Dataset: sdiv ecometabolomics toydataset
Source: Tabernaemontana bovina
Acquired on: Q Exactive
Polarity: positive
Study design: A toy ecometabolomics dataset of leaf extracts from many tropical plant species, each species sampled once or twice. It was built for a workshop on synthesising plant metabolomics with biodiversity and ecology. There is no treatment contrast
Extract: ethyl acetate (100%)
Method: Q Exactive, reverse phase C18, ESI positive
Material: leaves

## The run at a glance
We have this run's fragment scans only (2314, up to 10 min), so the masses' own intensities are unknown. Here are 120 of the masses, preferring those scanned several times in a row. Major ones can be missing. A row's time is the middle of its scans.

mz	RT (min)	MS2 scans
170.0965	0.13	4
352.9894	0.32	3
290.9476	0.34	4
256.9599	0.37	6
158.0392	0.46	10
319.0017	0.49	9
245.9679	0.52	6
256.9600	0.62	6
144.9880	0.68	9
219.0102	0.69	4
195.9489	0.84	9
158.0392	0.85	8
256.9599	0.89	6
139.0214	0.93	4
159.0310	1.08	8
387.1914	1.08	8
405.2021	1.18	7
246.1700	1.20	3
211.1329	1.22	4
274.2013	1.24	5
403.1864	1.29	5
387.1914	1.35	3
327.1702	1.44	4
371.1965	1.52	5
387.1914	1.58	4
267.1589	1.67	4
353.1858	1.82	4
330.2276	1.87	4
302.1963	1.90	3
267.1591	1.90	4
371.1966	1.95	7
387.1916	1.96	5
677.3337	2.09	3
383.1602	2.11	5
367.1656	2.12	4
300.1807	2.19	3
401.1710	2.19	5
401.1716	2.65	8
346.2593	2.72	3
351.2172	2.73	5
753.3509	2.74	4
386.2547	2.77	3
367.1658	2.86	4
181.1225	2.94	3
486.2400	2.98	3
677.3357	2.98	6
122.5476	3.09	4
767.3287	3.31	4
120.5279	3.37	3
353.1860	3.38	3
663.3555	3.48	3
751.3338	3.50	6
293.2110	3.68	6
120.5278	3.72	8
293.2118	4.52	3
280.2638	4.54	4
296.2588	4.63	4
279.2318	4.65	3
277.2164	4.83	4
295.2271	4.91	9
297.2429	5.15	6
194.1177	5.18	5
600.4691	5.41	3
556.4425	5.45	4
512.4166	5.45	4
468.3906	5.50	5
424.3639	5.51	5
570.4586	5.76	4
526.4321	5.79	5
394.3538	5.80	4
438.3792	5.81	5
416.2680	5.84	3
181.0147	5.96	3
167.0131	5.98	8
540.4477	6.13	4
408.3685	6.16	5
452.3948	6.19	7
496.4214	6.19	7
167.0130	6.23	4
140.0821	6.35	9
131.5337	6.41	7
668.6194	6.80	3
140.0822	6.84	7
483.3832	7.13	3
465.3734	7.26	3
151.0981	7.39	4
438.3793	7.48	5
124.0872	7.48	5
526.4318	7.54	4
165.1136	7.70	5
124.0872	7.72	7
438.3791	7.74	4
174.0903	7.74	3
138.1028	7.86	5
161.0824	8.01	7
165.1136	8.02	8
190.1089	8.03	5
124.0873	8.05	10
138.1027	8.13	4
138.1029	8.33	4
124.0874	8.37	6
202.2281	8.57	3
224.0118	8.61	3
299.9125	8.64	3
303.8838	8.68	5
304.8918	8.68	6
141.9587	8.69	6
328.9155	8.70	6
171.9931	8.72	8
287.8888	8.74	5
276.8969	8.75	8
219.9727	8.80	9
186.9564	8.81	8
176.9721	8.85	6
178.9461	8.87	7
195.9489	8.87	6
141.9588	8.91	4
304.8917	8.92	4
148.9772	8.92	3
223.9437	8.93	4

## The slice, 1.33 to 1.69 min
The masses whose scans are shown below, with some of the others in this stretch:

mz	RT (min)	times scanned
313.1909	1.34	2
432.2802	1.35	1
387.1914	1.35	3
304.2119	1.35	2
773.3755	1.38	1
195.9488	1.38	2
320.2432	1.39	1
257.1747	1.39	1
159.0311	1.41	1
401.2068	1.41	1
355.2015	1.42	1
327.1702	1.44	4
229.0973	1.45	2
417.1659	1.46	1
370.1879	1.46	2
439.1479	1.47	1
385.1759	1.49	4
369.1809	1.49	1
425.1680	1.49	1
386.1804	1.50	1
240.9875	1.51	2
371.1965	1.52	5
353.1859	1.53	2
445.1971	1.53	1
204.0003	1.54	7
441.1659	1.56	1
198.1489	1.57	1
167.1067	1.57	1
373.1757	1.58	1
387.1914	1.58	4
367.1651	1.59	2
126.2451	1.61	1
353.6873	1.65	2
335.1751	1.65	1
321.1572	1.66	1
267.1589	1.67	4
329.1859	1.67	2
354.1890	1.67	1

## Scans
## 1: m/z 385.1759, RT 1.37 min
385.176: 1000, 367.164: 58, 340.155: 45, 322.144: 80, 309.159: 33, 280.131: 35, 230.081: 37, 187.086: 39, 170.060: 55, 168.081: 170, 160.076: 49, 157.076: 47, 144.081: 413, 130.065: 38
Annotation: C21H25N2O5+; most likely C21H24N2O5 as [M+H]+. No structure assigned.
Peak formulas, by exact mass:
385.176 C21H25N2O5+ (precursor)
340.155 C20H22NO4+ loss of CH3NO
322.144 C20H20NO3+ loss of CH5NO2
309.159 C19H21N2O2+ loss of C2H4O3
230.081 C13H12NO3+
187.086 C11H11N2O+
170.060 C11H8NO+
168.081 C12H10N+
160.076 C10H10NO+
157.076 C10H9N2+
144.081 C10H10N+
130.065 C9H8N+

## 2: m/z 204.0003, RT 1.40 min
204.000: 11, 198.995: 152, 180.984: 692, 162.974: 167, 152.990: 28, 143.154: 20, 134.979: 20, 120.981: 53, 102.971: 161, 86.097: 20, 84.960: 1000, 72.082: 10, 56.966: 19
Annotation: Likely inorganic or metal-containing ion.

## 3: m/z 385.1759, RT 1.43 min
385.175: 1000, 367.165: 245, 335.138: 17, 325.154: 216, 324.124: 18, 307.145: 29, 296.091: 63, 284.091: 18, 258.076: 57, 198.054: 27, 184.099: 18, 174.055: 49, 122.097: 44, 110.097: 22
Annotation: Ion formula C21H25N2O5+; adduct and structure open.
Peak formulas, by exact mass:
385.175 C21H25N2O5+ (precursor)
367.165 C21H23N2O4+ loss of H2O
335.138 C20H19N2O3+
325.154 C19H21N2O3+ loss of C2H4O2
324.124 C19H18NO4+ loss of C2H7NO
307.145 C19H19N2O2+ loss of C2H6O3
296.091 C17H14NO4+ loss of C4H11NO
284.091 C16H14NO4+
258.076 C14H12NO4+
174.055 C10H8NO2+
122.097 C8H12N+
110.097 C7H12N+

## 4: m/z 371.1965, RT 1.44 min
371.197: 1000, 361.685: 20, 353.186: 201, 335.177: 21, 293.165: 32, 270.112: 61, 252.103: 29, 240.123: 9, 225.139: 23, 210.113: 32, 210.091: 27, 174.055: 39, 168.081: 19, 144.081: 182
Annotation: Ion formula C21H27N2O4+; adduct and structure open.
Peak formulas, by exact mass:
371.197 C21H27N2O4+ (precursor)
353.186 C21H25N2O3+ loss of H2O
335.177 C21H23N2O2+ loss of 2 H2O
293.165 C19H21N2O+ loss of C2H6O3
270.112 C16H16NO3+
252.103 C16H14NO2+
240.123 C12H18NO4+
225.139 C15H17N2+
210.113 C11H16NO3+
210.091 C14H12NO+
174.055 C10H8NO2+
168.081 C12H10N+
144.081 C10H10N+

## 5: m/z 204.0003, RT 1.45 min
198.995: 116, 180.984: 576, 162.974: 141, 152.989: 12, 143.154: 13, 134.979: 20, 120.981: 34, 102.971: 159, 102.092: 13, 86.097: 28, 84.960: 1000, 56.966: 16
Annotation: Likely inorganic or metal-containing ion.

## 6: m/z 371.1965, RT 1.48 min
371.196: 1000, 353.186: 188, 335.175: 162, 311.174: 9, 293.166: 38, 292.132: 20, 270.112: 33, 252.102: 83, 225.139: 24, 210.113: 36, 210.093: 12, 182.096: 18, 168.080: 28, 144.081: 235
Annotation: C21H27N2O4+; most likely C21H26N2O4 as [M+H]+. No structure assigned.
Peak formulas, by exact mass:
371.196 C21H27N2O4+ (precursor)
353.186 C21H25N2O3+ loss of H2O
335.175 C21H23N2O2+ loss of 2 H2O
293.166 C19H21N2O+ loss of C2H6O3
270.112 C16H16NO3+
252.102 C16H14NO2+
225.139 C15H17N2+
210.113 C11H16NO3+
210.093 C14H12NO+
182.096 C13H12N+
144.081 C10H10N+

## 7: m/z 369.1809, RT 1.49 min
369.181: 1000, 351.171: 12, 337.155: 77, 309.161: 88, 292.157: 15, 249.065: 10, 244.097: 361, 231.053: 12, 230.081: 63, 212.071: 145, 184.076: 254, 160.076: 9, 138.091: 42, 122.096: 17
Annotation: Formula only (level 4): ion C21H25N2O4+; adduct uncertain.
Peak formulas, by exact mass:
369.181 C21H25N2O4+ (precursor)
337.155 C20H21N2O3+ loss of CH4O
309.161 C19H21N2O2+ loss of C2H4O2
244.097 C14H14NO3+
230.081 C13H12NO3+
212.071 C13H10NO2+
184.076 C12H10NO+
138.091 C8H12NO+
122.096 C8H12N+

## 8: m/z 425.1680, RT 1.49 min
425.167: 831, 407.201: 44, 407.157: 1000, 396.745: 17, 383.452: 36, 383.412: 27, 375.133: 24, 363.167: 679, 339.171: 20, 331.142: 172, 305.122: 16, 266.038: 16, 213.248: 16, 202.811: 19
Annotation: C21H26N2NaO6+; most likely C21H26N2O6 as [M+Na]+. No structure assigned. This ion alone may not settle the call.
Peak formulas, by exact mass:
425.167 C21H26N2NaO6+ (precursor)
407.157 C21H24N2NaO5+ loss of H2O
363.167 C20H24N2NaO3+ loss of CH2O3
331.142 C19H20N2NaO2+ loss of C2H6O4

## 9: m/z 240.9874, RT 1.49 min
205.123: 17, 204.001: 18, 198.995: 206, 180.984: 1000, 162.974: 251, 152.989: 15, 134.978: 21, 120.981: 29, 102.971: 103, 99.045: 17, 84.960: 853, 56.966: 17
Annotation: Likely inorganic or metal-containing ion.

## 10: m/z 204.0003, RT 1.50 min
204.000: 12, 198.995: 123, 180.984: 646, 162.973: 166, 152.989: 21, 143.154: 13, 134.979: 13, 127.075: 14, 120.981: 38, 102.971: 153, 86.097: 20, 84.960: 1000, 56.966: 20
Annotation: Likely inorganic or metal-containing ion.

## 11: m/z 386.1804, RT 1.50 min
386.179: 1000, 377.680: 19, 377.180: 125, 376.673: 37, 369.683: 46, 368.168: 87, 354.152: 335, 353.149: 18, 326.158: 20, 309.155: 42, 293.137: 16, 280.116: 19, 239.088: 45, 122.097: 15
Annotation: Ion formula probably C21H25N2O5+. What was isolated is the M+1 isotope of that ion.

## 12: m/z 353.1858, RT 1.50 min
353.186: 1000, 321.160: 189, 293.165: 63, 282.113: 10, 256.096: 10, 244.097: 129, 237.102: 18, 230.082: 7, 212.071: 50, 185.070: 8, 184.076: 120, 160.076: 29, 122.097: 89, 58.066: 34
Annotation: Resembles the [M+H-H2O]+ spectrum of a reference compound (COC(=O)C12CC3CC(C(C)O)C1N(CCc1c2[nH]c2ccccc12)C3, m/z 337.1911); the precursor differs by +O. That gives C21H25N2O3+. Most simply an extra oxygen (hydroxylated or oxidized form), position undetermined.
Peak formulas, by exact mass:
353.186 C21H25N2O3+ (precursor)
321.160 C20H21N2O2+ loss of CH4O
293.165 C19H21N2O+ loss of C2H4O2
244.097 C14H14NO3+
237.102 C15H13N2O+
212.071 C13H10NO2+
184.076 C12H10NO+
160.076 C10H10NO+
122.097 C8H12N+
58.066 C3H8N+

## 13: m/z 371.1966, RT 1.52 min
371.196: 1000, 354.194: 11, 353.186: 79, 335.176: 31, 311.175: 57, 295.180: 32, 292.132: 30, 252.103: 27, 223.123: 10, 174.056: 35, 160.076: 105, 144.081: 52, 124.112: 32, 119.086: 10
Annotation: C21H27N2O4+; most likely C21H26N2O4 as [M+H]+. No structure assigned.
Peak formulas, by exact mass:
371.196 C21H27N2O4+ (precursor)
354.194 C21H26N2O3+•
353.186 C21H25N2O3+ loss of H2O
335.176 C21H23N2O2+ loss of 2 H2O
311.175 C19H23N2O2+ loss of C2H4O2
295.180 C19H23N2O+ loss of C2H4O3
252.103 C16H14NO2+
223.123 C15H15N2+
174.056 C10H8NO2+
160.076 C10H10NO+
144.081 C10H10N+
124.112 C8H14N+
119.086 C9H11+
Chance of each structure for C21H26N2O4 [M+H]+:
CCC12CCC[N+]3([O-])CCC4(C(=Nc5ccccc54)C(O)(C(=O)OC)C1)C23: 18%
Vincamine N-oxide, CCC12CCC[N+]3([O-])CCc4c(n(c5ccccc45)C(O)(C(=O)OC)C1)C23: 9%
CCC1CC2CN3CCC4(O)C(=Nc5ccc(O)cc54)C(C(=O)OC)(C2)C13 (in silico): 7%
other: 66%

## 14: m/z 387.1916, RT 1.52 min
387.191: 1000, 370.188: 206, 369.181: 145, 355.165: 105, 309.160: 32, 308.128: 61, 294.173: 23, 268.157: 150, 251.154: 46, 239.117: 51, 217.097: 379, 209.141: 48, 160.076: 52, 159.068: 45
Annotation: C21H27N2O5+; most likely C21H26N2O5 as [M+H]+. No structure assigned.
Peak formulas, by exact mass:
387.191 C21H27N2O5+ (precursor)
370.188 C21H26N2O4+•
369.181 C21H25N2O4+ loss of H2O
355.165 C20H23N2O4+ loss of CH4O
309.160 C19H21N2O2+ loss of C2H6O3
308.128 C19H18NO3+
268.157 C17H20N2O+•
251.154 C17H19N2+
239.117 C12H17NO4+•
217.097 C12H13N2O2+
209.141 C12H19NO2+•
160.076 C10H10NO+
159.068 C10H9NO+•

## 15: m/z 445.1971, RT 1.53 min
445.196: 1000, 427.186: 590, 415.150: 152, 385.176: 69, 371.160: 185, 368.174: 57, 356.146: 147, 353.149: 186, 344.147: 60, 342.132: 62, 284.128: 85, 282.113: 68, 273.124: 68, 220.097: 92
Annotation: Ion formula probably C23H29N2O7+.
Peak formulas, by exact mass:
445.196 C23H29N2O7+ (precursor)
427.186 C23H27N2O6+ loss of H2O
415.150 C21H23N2O7+ loss of C2H6
385.176 C21H25N2O5+ loss of C2H4O2
371.160 C20H23N2O5+ loss of C3H6O2
353.149 C20H21N2O4+ loss of C3H8O3
284.128 C17H18NO3+
282.113 C17H16NO3+
273.124 C15H17N2O3+
220.097 C12H14NO3+

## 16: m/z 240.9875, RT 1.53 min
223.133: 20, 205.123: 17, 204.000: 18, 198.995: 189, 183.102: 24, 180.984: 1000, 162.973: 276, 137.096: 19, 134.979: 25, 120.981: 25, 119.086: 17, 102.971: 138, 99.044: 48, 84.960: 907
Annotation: Likely inorganic or metal-containing ion.

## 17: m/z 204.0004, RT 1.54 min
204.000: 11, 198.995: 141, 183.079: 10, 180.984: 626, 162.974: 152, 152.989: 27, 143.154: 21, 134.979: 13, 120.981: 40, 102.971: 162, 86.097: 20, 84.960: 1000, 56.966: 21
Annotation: Likely inorganic or metal-containing ion.

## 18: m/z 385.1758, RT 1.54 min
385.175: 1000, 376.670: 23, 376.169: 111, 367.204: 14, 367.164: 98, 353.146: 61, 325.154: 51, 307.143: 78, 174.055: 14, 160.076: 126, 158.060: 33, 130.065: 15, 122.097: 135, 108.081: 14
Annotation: C21H25N2O5+; most likely C21H24N2O5 as [M+H]+. No structure assigned.
Peak formulas, by exact mass:
385.175 C21H25N2O5+ (precursor)
307.143 C19H19N2O2+ loss of C2H6O3
174.055 C10H8NO2+
160.076 C10H10NO+
158.060 C10H8NO+
130.065 C9H8N+
122.097 C8H12N+
108.081 C7H10N+

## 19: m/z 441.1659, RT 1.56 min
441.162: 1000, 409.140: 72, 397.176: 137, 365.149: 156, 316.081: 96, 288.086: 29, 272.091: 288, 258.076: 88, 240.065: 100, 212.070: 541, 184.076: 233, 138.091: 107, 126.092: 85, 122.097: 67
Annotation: Losses from the precursor: CH4O to 409.140, CO2 to 397.176. Candidate ion formulas, none certain: C23H25N2O7+ 0.65. Top candidate: [M+H]+ of C23H24N2O7. Under C23H25N2O7+: assigned ions: 409.140 C22H21N2O6+, 397.176 C22H25N2O5+, 365.149 C21H21N2O4+, 316.081 C16H14NO6+, 288.086 C15H14NO5+, 272.091 C15H14NO4+, 258.076 C14H12NO4+, 240.065 C14H10NO3+, 212.070 C13H10NO2+, 184.076 C12H10NO+, 138.091 C8H12NO+, 126.092 C7H12NO+, 122.097 C8H12N+.

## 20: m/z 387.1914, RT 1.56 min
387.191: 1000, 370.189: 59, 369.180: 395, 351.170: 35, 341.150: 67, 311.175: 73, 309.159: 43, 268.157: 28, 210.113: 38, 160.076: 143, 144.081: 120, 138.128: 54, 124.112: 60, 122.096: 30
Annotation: C21H27N2O5+; most likely C21H26N2O5 as [M+H]+. No structure assigned.
Peak formulas, by exact mass:
387.191 C21H27N2O5+ (precursor)
370.189 C21H26N2O4+•
369.180 C21H25N2O4+ loss of H2O
351.170 C21H23N2O3+ loss of 2 H2O
341.150 C19H21N2O4+ loss of C2H6O
309.159 C16H23NO5+•
210.113 C11H16NO3+
160.076 C10H10NO+
144.081 C10H10N+
138.128 C9H16N+
124.112 C8H14N+
122.096 C8H12N+

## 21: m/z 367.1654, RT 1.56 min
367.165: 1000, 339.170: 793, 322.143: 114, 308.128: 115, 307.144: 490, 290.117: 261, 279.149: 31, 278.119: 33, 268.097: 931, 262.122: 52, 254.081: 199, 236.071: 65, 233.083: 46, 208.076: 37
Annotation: C21H23N2O4+; most likely C21H22N2O4 as [M+H]+. No structure assigned.
Peak formulas, by exact mass:
367.165 C21H23N2O4+ (precursor)
339.170 C20H23N2O3+ loss of CO
308.128 C19H18NO3+ loss of C2H5NO
307.144 C19H19N2O2+ loss of C2H4O2
290.117 C19H16NO2+ loss of C2H7NO2
268.097 C16H14NO3+ loss of C5H9NO
262.122 C18H16NO+
254.081 C15H12NO3+
236.071 C15H10NO2+

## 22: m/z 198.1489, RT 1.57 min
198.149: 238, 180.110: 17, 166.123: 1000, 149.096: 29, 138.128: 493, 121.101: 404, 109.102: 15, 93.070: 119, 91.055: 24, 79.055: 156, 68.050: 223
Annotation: Ion formula C11H20NO2+; adduct and structure open.
Peak formulas, by exact mass:
198.149 C11H20NO2+ (precursor)
166.123 C10H16NO+ loss of CH4O
138.128 C9H16N+ loss of C2H4O2
121.101 C9H13+ loss of C2H7NO2
93.070 C7H9+
79.055 C6H7+
68.050 C4H6N+

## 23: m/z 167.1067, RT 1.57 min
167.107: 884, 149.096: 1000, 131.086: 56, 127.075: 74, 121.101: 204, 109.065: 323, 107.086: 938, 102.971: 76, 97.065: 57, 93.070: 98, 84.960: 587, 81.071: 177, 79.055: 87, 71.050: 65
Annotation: Ion formula C10H15O2+; adduct and structure open.
Peak formulas, by exact mass:
167.107 C10H15O2+ (precursor)
149.096 C10H13O+ loss of H2O
131.086 C10H11+ loss of 2 H2O
127.075 C7H11O2+ loss of C3H4
121.101 C9H13+ loss of CH2O2
109.065 C7H9O+ loss of C3H6O
107.086 C8H11+ loss of C2H4O2
97.065 C6H9O+ loss of C4H6O
93.070 C7H9+ loss of C3H6O2
81.071 C6H9+ loss of C4H6O2
79.055 C6H7+ loss of C4H8O2
71.050 C4H7O+ loss of C6H8O

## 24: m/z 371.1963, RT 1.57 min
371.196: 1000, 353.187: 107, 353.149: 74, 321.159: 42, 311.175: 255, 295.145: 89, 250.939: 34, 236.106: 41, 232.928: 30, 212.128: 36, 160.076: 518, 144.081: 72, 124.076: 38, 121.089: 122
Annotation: C21H27N2O4+; most likely C21H26N2O4 as [M+H]+. No structure assigned.
Peak formulas, by exact mass:
371.196 C21H27N2O4+ (precursor)
353.187 C21H25N2O3+ loss of H2O
311.175 C19H23N2O2+ loss of C2H4O2
295.145 C18H19N2O2+ loss of C3H8O2
236.106 C16H14NO+
212.128 C11H18NO3+
160.076 C10H10NO+
144.081 C10H10N+
124.076 C7H10NO+
121.089 C8H11N+•

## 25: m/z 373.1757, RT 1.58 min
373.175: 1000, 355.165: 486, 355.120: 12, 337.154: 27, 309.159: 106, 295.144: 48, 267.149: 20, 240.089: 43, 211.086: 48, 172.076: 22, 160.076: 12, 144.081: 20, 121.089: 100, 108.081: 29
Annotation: C20H25N2O5+; most likely C20H24N2O5 as [M+H]+. No structure assigned.
Peak formulas, by exact mass:
373.175 C20H25N2O5+ (precursor)
355.165 C20H23N2O4+ loss of H2O
337.154 C20H21N2O3+ loss of 2 H2O
309.159 C19H21N2O2+ loss of CH2O2 + H2O
295.144 C18H19N2O2+ loss of C2H6O3
267.149 C17H19N2O+
172.076 C11H10NO+
144.081 C10H10N+
121.089 C8H11N+•
108.081 C7H10N+

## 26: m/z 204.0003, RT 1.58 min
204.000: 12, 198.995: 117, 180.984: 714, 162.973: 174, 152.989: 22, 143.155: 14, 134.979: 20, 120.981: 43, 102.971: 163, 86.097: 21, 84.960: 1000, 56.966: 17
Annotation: Likely inorganic or metal-containing ion.

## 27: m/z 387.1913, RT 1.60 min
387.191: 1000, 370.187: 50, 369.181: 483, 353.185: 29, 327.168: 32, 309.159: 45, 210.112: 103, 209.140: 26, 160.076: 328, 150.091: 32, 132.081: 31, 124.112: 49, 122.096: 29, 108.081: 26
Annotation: C21H27N2O5+; most likely C21H26N2O5 as [M+H]+. No structure assigned.
Peak formulas, by exact mass:
387.191 C21H27N2O5+ (precursor)
369.181 C21H25N2O4+ loss of H2O
210.112 C11H16NO3+
160.076 C10H10NO+
150.091 C9H12NO+
132.081 C9H10N+
124.112 C8H14N+
122.096 C8H12N+
108.081 C7H10N+

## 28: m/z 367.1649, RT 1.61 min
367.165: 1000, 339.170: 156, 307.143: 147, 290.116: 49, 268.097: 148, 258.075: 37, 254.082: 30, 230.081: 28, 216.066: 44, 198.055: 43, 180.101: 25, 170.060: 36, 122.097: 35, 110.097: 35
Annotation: Ion formula probably C21H23N2O4+.
Peak formulas, by exact mass:
367.165 C21H23N2O4+ (precursor)
339.170 C20H23N2O3+ loss of CO
307.143 C19H19N2O2+ loss of C2H4O2
268.097 C16H14NO3+ loss of C5H9NO
254.082 C15H12NO3+
230.081 C13H12NO3+
216.066 C12H10NO3+
198.055 C12H8NO2+
170.060 C11H8NO+
122.097 C8H12N+
110.097 C7H12N+

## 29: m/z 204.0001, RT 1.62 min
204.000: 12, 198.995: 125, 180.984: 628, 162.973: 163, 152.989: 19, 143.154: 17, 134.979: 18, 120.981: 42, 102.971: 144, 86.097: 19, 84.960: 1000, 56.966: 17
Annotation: Likely inorganic or metal-containing ion.

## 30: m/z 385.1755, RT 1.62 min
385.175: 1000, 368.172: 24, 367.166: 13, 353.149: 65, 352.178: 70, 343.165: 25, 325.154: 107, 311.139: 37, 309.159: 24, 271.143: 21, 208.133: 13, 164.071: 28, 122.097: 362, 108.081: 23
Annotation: Ion formula C21H25N2O5+; adduct and structure open.
Peak formulas, by exact mass:
385.175 C21H25N2O5+ (precursor)
353.149 C20H21N2O4+ loss of CH4O
343.165 C19H23N2O4+ loss of C2H2O
325.154 C19H21N2O3+ loss of C2H4O2
311.139 C18H19N2O3+ loss of C3H6O2
309.159 C19H21N2O2+ loss of C2H4O3
164.071 C9H10NO2+
122.097 C8H12N+
108.081 C7H10N+

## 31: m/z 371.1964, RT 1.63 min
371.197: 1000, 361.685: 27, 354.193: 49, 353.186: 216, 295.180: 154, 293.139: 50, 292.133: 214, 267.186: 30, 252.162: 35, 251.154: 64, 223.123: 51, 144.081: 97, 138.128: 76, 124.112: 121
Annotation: C21H27N2O4+; most likely C21H26N2O4 as [M+H]+. No structure assigned.
Peak formulas, by exact mass:
371.197 C21H27N2O4+ (precursor)
353.186 C21H25N2O3+ loss of H2O
295.180 C19H23N2O+ loss of C2H4O3
292.133 C19H18NO2+
267.186 C18H23N2+
252.162 C17H20N2+•
251.154 C17H19N2+
223.123 C15H15N2+
144.081 C10H10N+
138.128 C9H16N+
124.112 C8H14N+
Chance of each structure for C21H26N2O4 [M+H]+:
CCC12CCC[N+]3([O-])CCC4(C(=Nc5ccccc54)C(O)(C(=O)OC)C1)C23: 33%
Vincamine N-oxide, CCC12CCC[N+]3([O-])CCc4c(n(c5ccccc45)C(O)(C(=O)OC)C1)C23: 18%
COC(=O)C1(O)CC23CCC[N+]4([O-])CCC5(c6ccccc6NC15CC2)C34 (in silico): 5%
other: 44%

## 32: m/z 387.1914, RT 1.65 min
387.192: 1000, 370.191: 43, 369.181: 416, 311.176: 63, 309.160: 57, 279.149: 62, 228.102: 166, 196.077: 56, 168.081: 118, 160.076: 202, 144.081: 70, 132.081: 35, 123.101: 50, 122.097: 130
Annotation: C21H27N2O5+; most likely C21H26N2O5 as [M+H]+. No structure assigned.
Peak formulas, by exact mass:
387.192 C21H27N2O5+ (precursor)
370.191 C21H26N2O4+•
369.181 C21H25N2O4+ loss of H2O
311.176 C19H23N2O2+ loss of C2H4O3
309.160 C19H21N2O2+ loss of C2H6O3
279.149 C18H19N2O+
228.102 C14H14NO2+
196.077 C13H10NO+
168.081 C12H10N+
160.076 C10H10NO+
144.081 C10H10N+
132.081 C9H10N+
122.097 C8H12N+

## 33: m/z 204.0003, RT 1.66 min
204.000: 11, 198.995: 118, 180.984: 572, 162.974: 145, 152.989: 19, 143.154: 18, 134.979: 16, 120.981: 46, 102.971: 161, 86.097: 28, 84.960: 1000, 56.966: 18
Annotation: Likely inorganic or metal-containing ion.

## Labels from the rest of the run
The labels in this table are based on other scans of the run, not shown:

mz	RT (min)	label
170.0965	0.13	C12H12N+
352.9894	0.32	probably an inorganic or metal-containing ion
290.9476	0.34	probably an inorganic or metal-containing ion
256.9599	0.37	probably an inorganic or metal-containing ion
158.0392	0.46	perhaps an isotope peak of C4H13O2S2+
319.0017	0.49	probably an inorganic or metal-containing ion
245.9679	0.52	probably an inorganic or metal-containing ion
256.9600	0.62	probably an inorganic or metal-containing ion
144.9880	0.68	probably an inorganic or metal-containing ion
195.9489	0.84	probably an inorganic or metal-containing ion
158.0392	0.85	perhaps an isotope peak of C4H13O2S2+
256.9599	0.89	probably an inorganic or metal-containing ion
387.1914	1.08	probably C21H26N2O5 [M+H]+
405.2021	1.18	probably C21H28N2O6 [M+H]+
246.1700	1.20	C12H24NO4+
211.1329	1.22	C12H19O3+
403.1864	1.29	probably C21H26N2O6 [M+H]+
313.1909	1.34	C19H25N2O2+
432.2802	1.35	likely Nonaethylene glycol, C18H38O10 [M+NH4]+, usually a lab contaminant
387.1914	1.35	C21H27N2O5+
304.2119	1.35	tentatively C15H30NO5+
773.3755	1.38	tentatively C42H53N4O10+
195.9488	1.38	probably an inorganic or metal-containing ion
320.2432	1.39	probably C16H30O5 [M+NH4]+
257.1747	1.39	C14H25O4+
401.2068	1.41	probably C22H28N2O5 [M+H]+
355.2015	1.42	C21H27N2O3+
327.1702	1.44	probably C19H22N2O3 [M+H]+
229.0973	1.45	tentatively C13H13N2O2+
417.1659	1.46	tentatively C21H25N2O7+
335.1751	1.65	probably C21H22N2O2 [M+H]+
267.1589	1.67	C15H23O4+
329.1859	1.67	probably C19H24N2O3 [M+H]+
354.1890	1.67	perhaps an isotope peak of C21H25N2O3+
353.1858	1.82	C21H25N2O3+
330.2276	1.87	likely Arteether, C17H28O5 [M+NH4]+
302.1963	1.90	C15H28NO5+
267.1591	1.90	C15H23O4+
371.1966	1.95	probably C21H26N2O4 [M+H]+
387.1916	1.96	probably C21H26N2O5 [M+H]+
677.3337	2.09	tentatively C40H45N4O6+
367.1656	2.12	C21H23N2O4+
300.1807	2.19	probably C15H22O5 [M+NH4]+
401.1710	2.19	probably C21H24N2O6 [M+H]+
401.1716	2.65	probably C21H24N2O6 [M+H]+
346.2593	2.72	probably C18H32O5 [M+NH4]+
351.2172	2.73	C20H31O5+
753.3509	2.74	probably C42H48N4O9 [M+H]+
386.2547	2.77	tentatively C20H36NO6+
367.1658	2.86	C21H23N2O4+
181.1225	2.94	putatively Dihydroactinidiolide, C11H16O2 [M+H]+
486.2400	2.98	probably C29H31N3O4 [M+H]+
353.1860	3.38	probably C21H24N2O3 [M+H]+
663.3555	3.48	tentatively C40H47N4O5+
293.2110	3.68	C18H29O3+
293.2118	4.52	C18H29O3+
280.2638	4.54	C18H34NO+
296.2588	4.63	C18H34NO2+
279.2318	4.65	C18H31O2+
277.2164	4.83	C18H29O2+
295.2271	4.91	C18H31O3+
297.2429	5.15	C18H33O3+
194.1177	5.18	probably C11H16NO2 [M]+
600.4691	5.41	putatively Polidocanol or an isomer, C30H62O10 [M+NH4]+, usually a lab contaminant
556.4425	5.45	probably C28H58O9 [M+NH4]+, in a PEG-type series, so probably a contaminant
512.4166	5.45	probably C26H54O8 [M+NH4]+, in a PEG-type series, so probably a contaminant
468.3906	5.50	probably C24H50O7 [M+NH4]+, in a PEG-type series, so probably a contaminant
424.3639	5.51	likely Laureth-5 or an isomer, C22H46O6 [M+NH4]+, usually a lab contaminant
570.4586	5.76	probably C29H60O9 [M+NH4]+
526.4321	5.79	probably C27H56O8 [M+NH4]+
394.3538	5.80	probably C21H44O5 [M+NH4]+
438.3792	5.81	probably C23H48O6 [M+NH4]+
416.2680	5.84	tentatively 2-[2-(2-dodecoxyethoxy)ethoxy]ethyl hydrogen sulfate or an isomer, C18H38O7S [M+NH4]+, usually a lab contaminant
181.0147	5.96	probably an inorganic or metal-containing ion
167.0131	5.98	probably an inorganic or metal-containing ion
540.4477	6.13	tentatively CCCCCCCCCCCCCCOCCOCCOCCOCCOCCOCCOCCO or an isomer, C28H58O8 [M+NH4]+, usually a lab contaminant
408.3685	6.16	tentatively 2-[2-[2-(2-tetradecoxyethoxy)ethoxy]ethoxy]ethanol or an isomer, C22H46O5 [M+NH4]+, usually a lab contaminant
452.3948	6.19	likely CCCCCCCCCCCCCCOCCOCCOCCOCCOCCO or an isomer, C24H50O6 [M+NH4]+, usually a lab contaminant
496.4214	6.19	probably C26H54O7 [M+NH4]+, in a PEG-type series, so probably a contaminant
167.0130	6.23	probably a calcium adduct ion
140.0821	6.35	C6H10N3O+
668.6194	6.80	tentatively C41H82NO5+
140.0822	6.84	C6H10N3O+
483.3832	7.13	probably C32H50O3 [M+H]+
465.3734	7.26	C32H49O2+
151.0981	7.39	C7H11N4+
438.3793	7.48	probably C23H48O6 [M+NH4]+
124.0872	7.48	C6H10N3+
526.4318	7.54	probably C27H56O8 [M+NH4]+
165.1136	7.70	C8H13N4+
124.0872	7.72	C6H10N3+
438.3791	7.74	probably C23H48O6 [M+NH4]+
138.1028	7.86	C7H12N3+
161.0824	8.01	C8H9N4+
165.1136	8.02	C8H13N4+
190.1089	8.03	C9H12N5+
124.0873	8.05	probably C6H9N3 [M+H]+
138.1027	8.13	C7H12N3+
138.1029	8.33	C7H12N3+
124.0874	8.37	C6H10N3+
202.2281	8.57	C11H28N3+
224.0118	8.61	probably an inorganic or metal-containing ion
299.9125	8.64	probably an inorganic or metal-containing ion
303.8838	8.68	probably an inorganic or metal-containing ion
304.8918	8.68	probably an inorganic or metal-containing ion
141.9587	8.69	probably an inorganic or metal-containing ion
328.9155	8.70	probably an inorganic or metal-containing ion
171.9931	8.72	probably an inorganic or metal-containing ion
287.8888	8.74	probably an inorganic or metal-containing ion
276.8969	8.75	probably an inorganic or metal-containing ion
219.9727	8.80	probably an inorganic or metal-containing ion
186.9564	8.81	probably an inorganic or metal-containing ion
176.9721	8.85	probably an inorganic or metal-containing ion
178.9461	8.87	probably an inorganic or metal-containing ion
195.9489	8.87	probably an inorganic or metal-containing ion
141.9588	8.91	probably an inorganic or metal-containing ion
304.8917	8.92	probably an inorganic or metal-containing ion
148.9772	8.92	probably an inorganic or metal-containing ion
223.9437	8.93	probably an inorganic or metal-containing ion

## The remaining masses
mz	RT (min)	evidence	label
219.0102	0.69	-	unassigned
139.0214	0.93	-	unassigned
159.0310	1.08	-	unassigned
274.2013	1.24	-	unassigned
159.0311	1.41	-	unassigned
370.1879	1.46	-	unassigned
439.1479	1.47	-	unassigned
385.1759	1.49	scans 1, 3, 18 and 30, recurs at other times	probably C21H24N2O5 [M+H]+ (perhaps background, or a peak's tail)
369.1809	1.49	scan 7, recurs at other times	C21H25N2O4+ (perhaps background, or a peak's tail)
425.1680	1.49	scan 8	probably C21H26N2O6 [M+Na]+
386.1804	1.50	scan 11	perhaps an isotope peak of C21H25N2O5+
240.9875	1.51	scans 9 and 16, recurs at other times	probably an inorganic or metal-containing ion (perhaps background, or a peak's tail)
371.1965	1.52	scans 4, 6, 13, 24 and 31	probably C21H26N2O4 [M+H]+
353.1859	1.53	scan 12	C21H25N2O3+
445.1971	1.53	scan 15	tentatively C23H29N2O7+
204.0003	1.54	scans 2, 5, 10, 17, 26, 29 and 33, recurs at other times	probably an inorganic or metal-containing ion (perhaps background, or a peak's tail)
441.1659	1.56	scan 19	unassigned
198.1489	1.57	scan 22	C11H20NO2+
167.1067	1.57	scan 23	C10H15O2+
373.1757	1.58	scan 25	probably C20H24N2O5 [M+H]+
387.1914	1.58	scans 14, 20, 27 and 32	probably C21H26N2O5 [M+H]+
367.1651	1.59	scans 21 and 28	probably C21H22N2O4 [M+H]+
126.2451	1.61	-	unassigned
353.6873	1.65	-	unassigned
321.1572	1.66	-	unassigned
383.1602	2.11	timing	probably [M+H-H2O]+ of the molecule that gives 401.1710 (C21H24N2O6)
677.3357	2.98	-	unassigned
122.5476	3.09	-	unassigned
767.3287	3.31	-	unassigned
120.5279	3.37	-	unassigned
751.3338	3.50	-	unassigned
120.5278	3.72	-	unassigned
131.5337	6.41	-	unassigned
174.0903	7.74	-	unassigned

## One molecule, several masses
- At 2.19 min, 2 masses probably come from one molecule, C21H24N2O6: 401.1710 [M+H]+ and 383.1602 [M+H-H2O]+.